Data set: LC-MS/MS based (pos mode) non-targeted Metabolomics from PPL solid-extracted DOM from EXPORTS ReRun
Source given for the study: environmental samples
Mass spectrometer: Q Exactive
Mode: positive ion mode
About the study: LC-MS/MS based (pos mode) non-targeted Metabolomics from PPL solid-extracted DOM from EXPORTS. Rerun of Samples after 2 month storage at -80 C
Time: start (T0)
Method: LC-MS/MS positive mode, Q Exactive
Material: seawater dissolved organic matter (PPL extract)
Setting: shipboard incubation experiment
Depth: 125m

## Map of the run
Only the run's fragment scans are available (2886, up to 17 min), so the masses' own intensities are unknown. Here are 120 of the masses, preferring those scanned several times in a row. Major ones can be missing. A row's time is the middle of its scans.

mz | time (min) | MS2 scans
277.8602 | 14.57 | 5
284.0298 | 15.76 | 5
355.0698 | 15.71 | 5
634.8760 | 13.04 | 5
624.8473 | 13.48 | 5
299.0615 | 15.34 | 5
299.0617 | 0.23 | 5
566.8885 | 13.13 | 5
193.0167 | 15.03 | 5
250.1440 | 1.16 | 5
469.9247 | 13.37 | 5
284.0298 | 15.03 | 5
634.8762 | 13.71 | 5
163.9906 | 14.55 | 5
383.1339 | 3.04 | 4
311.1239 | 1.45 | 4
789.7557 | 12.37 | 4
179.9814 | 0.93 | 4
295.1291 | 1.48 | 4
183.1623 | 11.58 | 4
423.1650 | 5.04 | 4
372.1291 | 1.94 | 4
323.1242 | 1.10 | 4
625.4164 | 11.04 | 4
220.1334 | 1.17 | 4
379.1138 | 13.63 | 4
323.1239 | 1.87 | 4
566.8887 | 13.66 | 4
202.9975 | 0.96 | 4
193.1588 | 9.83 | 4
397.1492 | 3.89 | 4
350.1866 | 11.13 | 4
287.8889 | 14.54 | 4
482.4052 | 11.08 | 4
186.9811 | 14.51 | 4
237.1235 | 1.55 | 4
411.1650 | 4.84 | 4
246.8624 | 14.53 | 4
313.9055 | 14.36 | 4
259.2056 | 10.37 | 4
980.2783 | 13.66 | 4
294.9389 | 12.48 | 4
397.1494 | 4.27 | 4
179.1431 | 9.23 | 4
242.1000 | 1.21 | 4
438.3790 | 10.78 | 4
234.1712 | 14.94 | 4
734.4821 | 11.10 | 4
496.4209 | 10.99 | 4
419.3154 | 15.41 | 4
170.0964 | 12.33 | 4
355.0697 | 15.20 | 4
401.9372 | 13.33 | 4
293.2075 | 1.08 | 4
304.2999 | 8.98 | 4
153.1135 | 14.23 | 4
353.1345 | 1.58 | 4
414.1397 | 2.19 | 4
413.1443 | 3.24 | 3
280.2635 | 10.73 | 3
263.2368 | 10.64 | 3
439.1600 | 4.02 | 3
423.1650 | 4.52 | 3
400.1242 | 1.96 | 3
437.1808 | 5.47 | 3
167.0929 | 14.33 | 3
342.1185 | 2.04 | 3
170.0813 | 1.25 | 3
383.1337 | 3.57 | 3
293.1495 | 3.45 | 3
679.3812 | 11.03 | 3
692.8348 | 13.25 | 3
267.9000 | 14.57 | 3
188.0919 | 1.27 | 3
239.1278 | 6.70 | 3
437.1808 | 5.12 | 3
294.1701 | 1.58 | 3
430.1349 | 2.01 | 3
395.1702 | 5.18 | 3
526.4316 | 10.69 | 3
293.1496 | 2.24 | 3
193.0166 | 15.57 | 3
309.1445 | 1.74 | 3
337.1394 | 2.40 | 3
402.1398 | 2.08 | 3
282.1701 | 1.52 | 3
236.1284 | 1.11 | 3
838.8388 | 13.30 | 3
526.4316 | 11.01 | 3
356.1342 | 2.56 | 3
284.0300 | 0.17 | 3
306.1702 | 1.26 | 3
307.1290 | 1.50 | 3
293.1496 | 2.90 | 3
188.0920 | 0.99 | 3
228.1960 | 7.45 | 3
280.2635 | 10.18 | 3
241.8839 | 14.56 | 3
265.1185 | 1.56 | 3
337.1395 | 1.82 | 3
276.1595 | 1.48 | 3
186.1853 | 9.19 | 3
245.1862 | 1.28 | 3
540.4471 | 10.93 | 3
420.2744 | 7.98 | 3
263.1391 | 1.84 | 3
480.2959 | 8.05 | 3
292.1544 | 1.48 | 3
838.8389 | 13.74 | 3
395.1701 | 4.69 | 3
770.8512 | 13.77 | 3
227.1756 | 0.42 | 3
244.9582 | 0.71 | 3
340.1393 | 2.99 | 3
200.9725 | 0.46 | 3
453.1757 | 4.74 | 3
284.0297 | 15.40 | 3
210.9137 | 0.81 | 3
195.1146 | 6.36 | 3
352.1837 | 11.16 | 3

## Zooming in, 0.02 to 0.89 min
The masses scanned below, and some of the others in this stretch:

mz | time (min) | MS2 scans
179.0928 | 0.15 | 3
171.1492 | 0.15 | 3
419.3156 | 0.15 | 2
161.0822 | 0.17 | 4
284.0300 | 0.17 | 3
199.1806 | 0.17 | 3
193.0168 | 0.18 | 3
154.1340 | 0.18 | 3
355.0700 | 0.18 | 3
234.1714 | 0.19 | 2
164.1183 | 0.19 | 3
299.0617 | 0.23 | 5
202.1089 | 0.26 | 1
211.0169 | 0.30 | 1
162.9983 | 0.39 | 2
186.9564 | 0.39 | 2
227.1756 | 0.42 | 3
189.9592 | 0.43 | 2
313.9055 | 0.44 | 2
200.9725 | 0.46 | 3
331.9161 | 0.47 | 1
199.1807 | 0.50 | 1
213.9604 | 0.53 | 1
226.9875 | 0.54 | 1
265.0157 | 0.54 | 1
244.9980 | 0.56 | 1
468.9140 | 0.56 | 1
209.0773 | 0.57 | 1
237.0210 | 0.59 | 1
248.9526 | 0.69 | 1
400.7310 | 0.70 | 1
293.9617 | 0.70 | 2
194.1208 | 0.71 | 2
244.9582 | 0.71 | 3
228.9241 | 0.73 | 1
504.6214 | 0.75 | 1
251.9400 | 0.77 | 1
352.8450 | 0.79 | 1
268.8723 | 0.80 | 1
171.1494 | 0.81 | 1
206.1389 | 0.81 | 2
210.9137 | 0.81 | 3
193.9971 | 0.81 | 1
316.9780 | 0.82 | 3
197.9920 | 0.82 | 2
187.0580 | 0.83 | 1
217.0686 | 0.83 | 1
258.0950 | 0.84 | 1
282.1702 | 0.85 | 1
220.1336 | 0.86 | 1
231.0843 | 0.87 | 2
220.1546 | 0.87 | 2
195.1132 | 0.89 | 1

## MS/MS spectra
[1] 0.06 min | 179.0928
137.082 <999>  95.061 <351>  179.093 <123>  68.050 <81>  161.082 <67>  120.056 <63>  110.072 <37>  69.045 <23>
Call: Composition C8H11N4O+; not identified further.
Assigned peaks: 179.093 = C8H11N4O+ precursor; 161.082 = C8H9N4+ (loss of H2O); 137.082 = C6H9N4+ (loss of C2H2O); 120.056 = C6H6N3+ (loss of C2H5NO); 95.061 = C5H7N2+ (loss of C3H4N2O); 68.050 = C4H6N+

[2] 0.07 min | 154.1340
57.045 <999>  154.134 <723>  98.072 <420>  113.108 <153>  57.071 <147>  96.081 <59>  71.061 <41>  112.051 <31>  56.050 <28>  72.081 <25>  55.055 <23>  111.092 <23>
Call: Ion C8H16N3+, likely [M+H]+ of C8H15N3; structure open.
Assigned peaks: 154.134 = C8H16N3+ precursor; 113.108 = C6H13N2+ (loss of C2H3N); 98.072 = C4H8N3+ (loss of C4H8); 96.081 = C6H10N+ (loss of C2H6N2); 71.061 = C3H7N2+ (loss of C5H9N); 57.071 = C4H9+ (loss of C4H7N3); 57.045 = C2H5N2+ (loss of C6H11N)

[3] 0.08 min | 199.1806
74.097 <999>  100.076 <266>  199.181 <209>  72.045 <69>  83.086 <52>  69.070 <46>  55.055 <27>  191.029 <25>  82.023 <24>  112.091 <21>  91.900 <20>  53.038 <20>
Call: Ion C11H23N2O+, likely [M+H]+ of C11H22N2O; structure open. Class: Organic carbonic acids and derivatives.
Assigned peaks: 199.181 = C11H23N2O+ precursor; 100.076 = C5H10NO+ (loss of C6H13N); 83.086 = C6H11+; 74.097 = C4H12N+; 72.045 = C3H6NO+; 69.070 = C5H9+
Chance of each structure for C11H22N2O [M+H]+: 3-cyclohexyl-1,1-diethylurea, CCN(CC)C(=O)NC1CCCCC1 0.20; something else 0.80

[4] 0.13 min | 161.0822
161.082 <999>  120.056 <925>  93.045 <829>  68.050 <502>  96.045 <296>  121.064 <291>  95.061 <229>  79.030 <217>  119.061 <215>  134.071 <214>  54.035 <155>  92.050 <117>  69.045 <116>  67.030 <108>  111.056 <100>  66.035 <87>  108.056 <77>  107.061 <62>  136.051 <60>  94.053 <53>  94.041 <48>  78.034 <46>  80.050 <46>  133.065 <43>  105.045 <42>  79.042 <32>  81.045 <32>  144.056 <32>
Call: Composition C8H9N4+; not identified further.
Assigned peaks: 161.082 = C8H9N4+ precursor; 134.071 = C7H8N3+ (loss of HCN); 121.064 = C6H7N3+•; 120.056 = C6H6N3+ (loss of C2H3N); 119.061 = C7H7N2+ (loss of CH2N2); 108.056 = C5H6N3+ (loss of C3H3N); 107.061 = C6H7N2+ (loss of C2H2N2); 105.045 = C6H5N2+ (loss of C2H4N2); 95.061 = C5H7N2+ (loss of C3H2N2); 94.041 = C4H4N3+ (loss of C4H5N); 93.045 = C5H5N2+ (loss of C3H4N2); 92.050 = C6H6N+ (loss of C2H3N3); 80.050 = C5H6N+ (loss of C3H3N3); 79.030 = C4H3N2+ (loss of C4H6N2); 78.034 = C5H4N+ (loss of C3H5N3); 69.045 = C3H5N2+ (loss of C5H4N2); 68.050 = C4H6N+ (loss of C4H3N3); 67.030 = C3H3N2+ (loss of C5H6N2); 66.035 = C4H4N+ (loss of C4H5N3); 54.035 = C3H4N+

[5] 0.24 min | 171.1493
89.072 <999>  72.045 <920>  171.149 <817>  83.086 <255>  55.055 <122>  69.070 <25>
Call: Ion C9H19N2O+, likely [M+H]+ of C9H18N2O; structure open.
Assigned peaks: 171.149 = C9H19N2O+ precursor; 89.072 = C3H9N2O+ (loss of C6H10); 83.086 = C6H11+ (loss of C3H8N2O); 72.045 = C3H6NO+ (loss of C6H13N); 55.055 = C4H7+
Chance of each structure for C9H18N2O [M+H]+: 3-Cyclohexyl-1,1-dimethylurea, CN(C)C(=O)NC1CCCCC1 0.14; something else 0.86

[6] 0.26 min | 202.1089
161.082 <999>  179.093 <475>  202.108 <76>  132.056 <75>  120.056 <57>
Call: Composition C10H12N5+; not identified further.
Assigned peaks: 202.108 = C10H12N5+ precursor; 161.082 = C8H9N4+ (loss of C2H3N); 132.056 = C7H6N3+ (loss of C3H6N2); 120.056 = C6H6N3+ (loss of C4H6N2)

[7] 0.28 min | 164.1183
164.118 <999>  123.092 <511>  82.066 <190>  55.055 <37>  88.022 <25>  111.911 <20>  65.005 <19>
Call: Composition C9H14N3+; not identified further.
Assigned peaks: 164.118 = C9H14N3+ precursor; 123.092 = C7H11N2+ (loss of C2H3N); 82.066 = C5H8N+ (loss of C4H6N2); 55.055 = C4H7+

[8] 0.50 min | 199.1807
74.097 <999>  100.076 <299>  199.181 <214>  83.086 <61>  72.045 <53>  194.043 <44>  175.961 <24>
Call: Ion C11H23N2O+, likely [M+H]+ of C11H22N2O; structure open. Class: Organic carbonic acids and derivatives.
Assigned peaks: 199.181 = C11H23N2O+ precursor; 100.076 = C5H10NO+ (loss of C6H13N); 83.086 = C6H11+; 74.097 = C4H12N+; 72.045 = C3H6NO+
Chance of each structure for C11H22N2O [M+H]+: 3-cyclohexyl-1,1-diethylurea, CCN(CC)C(=O)NC1CCCCC1 0.20; something else 0.80

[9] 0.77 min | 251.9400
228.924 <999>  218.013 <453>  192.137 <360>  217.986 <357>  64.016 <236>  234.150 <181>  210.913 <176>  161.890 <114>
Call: Reads as inorganic or metal-containing ion. This scan alone may not settle the call.

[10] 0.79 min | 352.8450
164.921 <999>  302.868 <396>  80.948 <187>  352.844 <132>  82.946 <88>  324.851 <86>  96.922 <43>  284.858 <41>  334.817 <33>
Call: Reads as inorganic or metal-containing ion.

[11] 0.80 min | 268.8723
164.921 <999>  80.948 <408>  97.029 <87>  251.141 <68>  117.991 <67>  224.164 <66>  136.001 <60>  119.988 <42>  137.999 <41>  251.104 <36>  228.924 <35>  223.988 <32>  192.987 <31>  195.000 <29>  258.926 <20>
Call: Reads as inorganic or metal-containing ion. This scan alone may not settle the call.

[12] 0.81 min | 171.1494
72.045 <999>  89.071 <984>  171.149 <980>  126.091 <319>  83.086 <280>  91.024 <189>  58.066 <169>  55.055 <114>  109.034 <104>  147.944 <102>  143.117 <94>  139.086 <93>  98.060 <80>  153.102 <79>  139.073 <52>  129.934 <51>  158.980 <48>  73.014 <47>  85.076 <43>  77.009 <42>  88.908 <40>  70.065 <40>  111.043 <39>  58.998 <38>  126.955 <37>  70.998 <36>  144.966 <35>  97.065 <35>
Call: Ion C9H19N2O+, likely [M+H]+ of C9H18N2O; structure open.
Assigned peaks: 171.149 = C9H19N2O+ precursor; 143.117 = C7H15N2O+ (loss of C2H4); 126.091 = C7H12NO+ (loss of C2H7N); 98.060 = C5H8NO+ (loss of C4H11N); 89.071 = C3H9N2O+ (loss of C6H10); 85.076 = C4H9N2+ (loss of C5H10O); 83.086 = C6H11+ (loss of C3H8N2O); 72.045 = C3H6NO+ (loss of C6H13N); 58.066 = C3H8N+; 55.055 = C4H7+
Chance of each structure for C9H18N2O [M+H]+: 3-Cyclohexyl-1,1-dimethylurea, CN(C)C(=O)NC1CCCCC1 0.26; something else 0.74

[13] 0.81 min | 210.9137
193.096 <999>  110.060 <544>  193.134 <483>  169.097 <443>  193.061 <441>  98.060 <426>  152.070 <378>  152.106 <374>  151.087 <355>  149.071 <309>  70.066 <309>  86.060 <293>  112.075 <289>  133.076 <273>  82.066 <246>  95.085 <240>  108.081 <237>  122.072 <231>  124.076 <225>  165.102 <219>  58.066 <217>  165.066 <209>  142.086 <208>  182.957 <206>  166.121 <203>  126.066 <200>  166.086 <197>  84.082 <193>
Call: No annotation.

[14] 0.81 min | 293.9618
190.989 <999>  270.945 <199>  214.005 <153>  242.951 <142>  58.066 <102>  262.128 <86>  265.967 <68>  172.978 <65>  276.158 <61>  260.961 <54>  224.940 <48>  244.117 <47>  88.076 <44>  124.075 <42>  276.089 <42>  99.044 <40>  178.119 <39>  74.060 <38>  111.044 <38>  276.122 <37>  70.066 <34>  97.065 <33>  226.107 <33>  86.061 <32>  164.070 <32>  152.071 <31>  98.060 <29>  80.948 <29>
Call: Reads as inorganic or metal-containing ion. This scan alone may not settle the call.

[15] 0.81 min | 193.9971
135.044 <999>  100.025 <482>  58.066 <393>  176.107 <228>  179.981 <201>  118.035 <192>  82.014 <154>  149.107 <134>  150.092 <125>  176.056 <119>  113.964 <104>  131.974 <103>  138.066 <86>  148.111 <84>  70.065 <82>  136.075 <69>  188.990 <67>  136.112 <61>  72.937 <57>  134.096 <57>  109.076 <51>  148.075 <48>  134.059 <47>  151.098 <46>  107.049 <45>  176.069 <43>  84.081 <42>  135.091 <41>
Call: Unknown.

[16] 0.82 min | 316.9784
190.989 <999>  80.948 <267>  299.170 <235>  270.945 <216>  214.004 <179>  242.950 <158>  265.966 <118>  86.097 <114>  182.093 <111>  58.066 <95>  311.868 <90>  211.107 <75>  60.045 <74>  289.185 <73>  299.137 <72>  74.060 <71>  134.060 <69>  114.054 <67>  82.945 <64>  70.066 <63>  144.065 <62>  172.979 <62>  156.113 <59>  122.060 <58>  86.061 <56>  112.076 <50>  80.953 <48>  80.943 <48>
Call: Reads as inorganic or metal-containing ion.

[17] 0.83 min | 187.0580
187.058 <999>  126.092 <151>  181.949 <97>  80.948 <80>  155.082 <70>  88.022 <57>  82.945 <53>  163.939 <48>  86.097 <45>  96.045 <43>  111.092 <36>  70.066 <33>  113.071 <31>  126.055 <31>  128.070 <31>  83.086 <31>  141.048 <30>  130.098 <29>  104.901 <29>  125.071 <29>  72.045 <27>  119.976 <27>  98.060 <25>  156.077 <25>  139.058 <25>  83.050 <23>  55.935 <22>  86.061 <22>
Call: By mass alone: 113.071 C5H9N2O+, 96.045 C5H6NO+.

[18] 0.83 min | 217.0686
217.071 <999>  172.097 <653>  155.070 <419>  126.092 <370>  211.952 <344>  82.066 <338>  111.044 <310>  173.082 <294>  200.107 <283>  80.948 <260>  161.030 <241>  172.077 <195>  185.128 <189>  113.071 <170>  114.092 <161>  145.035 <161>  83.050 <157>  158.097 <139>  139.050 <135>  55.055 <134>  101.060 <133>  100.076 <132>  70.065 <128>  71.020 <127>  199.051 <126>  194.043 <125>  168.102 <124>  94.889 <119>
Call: By mass alone: 101.060 C5H9O2+, 82.066 C5H8N+, 70.065 C4H8N+.

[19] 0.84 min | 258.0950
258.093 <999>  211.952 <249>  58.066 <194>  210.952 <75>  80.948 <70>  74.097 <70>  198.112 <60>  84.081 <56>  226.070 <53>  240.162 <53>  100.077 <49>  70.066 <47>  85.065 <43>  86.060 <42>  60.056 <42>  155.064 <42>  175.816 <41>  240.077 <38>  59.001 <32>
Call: Neutral losses: CH4O to 226.070. By mass alone: 86.060 C4H8NO+, 85.065 C5H9O+, 84.081 C5H10N+, 74.097 C4H12N+, 58.066 C3H8N+.

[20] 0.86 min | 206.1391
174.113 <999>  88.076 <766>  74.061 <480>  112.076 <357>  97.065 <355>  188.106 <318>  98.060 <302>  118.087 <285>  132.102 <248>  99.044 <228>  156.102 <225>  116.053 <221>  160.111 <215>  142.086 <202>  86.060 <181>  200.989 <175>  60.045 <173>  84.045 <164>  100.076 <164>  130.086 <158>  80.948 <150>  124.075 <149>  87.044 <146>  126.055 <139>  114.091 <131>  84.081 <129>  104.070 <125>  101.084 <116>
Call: Ion C9H20NO4+, likely [M+H]+ of C9H19NO4; structure open.
Assigned peaks: 174.113 = C8H16NO3+ (loss of CH4O); 156.102 = C8H14NO2+; 142.086 = C7H12NO2+; 132.102 = C6H14NO2+ (loss of C3H6O2); 130.086 = C6H12NO2+ (loss of C3H8O2); 126.055 = C6H8NO2+; 124.075 = C7H10NO+; 118.087 = C5H12NO2+ (loss of C4H8O2); 114.091 = C6H12NO+ (loss of C3H8O3); 112.076 = C6H10NO+; 104.070 = C4H10NO2+; 100.076 = C5H10NO+; 99.044 = C5H7O2+; 98.060 = C5H8NO+; 97.065 = C6H9O+; 88.076 = C4H10NO+; 87.044 = C4H7O2+; 86.060 = C4H8NO+; 84.081 = C5H10N+; 84.045 = C4H6NO+; 74.061 = C3H8NO+; 60.045 = C2H6NO+

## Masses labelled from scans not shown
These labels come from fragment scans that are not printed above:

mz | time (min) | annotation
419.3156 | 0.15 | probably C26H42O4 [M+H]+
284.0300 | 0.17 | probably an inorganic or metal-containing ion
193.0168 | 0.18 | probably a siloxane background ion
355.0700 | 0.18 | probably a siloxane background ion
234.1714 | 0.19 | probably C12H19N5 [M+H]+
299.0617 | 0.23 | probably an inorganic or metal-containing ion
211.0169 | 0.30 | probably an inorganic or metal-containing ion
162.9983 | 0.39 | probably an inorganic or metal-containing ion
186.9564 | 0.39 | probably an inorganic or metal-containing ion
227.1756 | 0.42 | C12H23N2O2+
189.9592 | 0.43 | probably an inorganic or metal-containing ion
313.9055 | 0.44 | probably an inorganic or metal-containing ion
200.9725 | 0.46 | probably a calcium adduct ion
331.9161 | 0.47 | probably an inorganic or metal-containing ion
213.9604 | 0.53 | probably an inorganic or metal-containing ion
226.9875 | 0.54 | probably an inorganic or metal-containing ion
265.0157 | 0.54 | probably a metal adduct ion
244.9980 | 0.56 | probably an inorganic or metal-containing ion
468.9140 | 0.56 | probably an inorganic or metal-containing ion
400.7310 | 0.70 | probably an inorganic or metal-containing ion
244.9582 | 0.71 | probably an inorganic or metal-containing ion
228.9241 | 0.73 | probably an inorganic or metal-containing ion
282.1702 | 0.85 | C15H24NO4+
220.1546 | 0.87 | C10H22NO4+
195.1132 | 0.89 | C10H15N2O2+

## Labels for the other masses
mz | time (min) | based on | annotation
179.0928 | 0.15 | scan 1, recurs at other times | C8H11N4O+ (perhaps background, or a peak's tail)
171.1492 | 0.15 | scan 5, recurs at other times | probably C9H18N2O [M+H]+ (perhaps background, or a peak's tail)
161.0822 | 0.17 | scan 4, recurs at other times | C8H9N4+ (perhaps background, or a peak's tail)
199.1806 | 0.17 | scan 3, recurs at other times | probably C11H22N2O [M+H]+ (perhaps background, or a peak's tail)
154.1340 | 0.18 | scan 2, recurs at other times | probably C8H15N3 [M+H]+ (perhaps background, or a peak's tail)
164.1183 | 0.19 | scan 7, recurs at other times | C9H14N3+ (perhaps background, or a peak's tail)
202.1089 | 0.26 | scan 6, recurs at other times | C10H12N5+ (perhaps background, or a peak's tail)
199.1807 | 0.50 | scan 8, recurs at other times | probably C11H22N2O [M+H]+ (perhaps background, or a peak's tail)
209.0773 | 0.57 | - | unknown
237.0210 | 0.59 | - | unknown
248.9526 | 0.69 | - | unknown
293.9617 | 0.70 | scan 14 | probably an inorganic or metal-containing ion
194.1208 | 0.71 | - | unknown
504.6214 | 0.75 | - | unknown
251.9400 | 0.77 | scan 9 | probably an inorganic or metal-containing ion
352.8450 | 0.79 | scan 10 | probably an inorganic or metal-containing ion
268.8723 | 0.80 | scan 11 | probably an inorganic or metal-containing ion
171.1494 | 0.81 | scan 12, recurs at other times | probably C9H18N2O [M+H]+ (perhaps background, or a peak's tail)
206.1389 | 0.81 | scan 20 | probably C9H19NO4 [M+H]+
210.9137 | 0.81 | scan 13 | unknown
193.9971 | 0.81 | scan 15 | unknown
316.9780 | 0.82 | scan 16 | probably an inorganic or metal-containing ion
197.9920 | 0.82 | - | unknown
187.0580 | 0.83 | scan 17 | unknown
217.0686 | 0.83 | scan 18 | unknown
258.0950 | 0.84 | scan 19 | unknown
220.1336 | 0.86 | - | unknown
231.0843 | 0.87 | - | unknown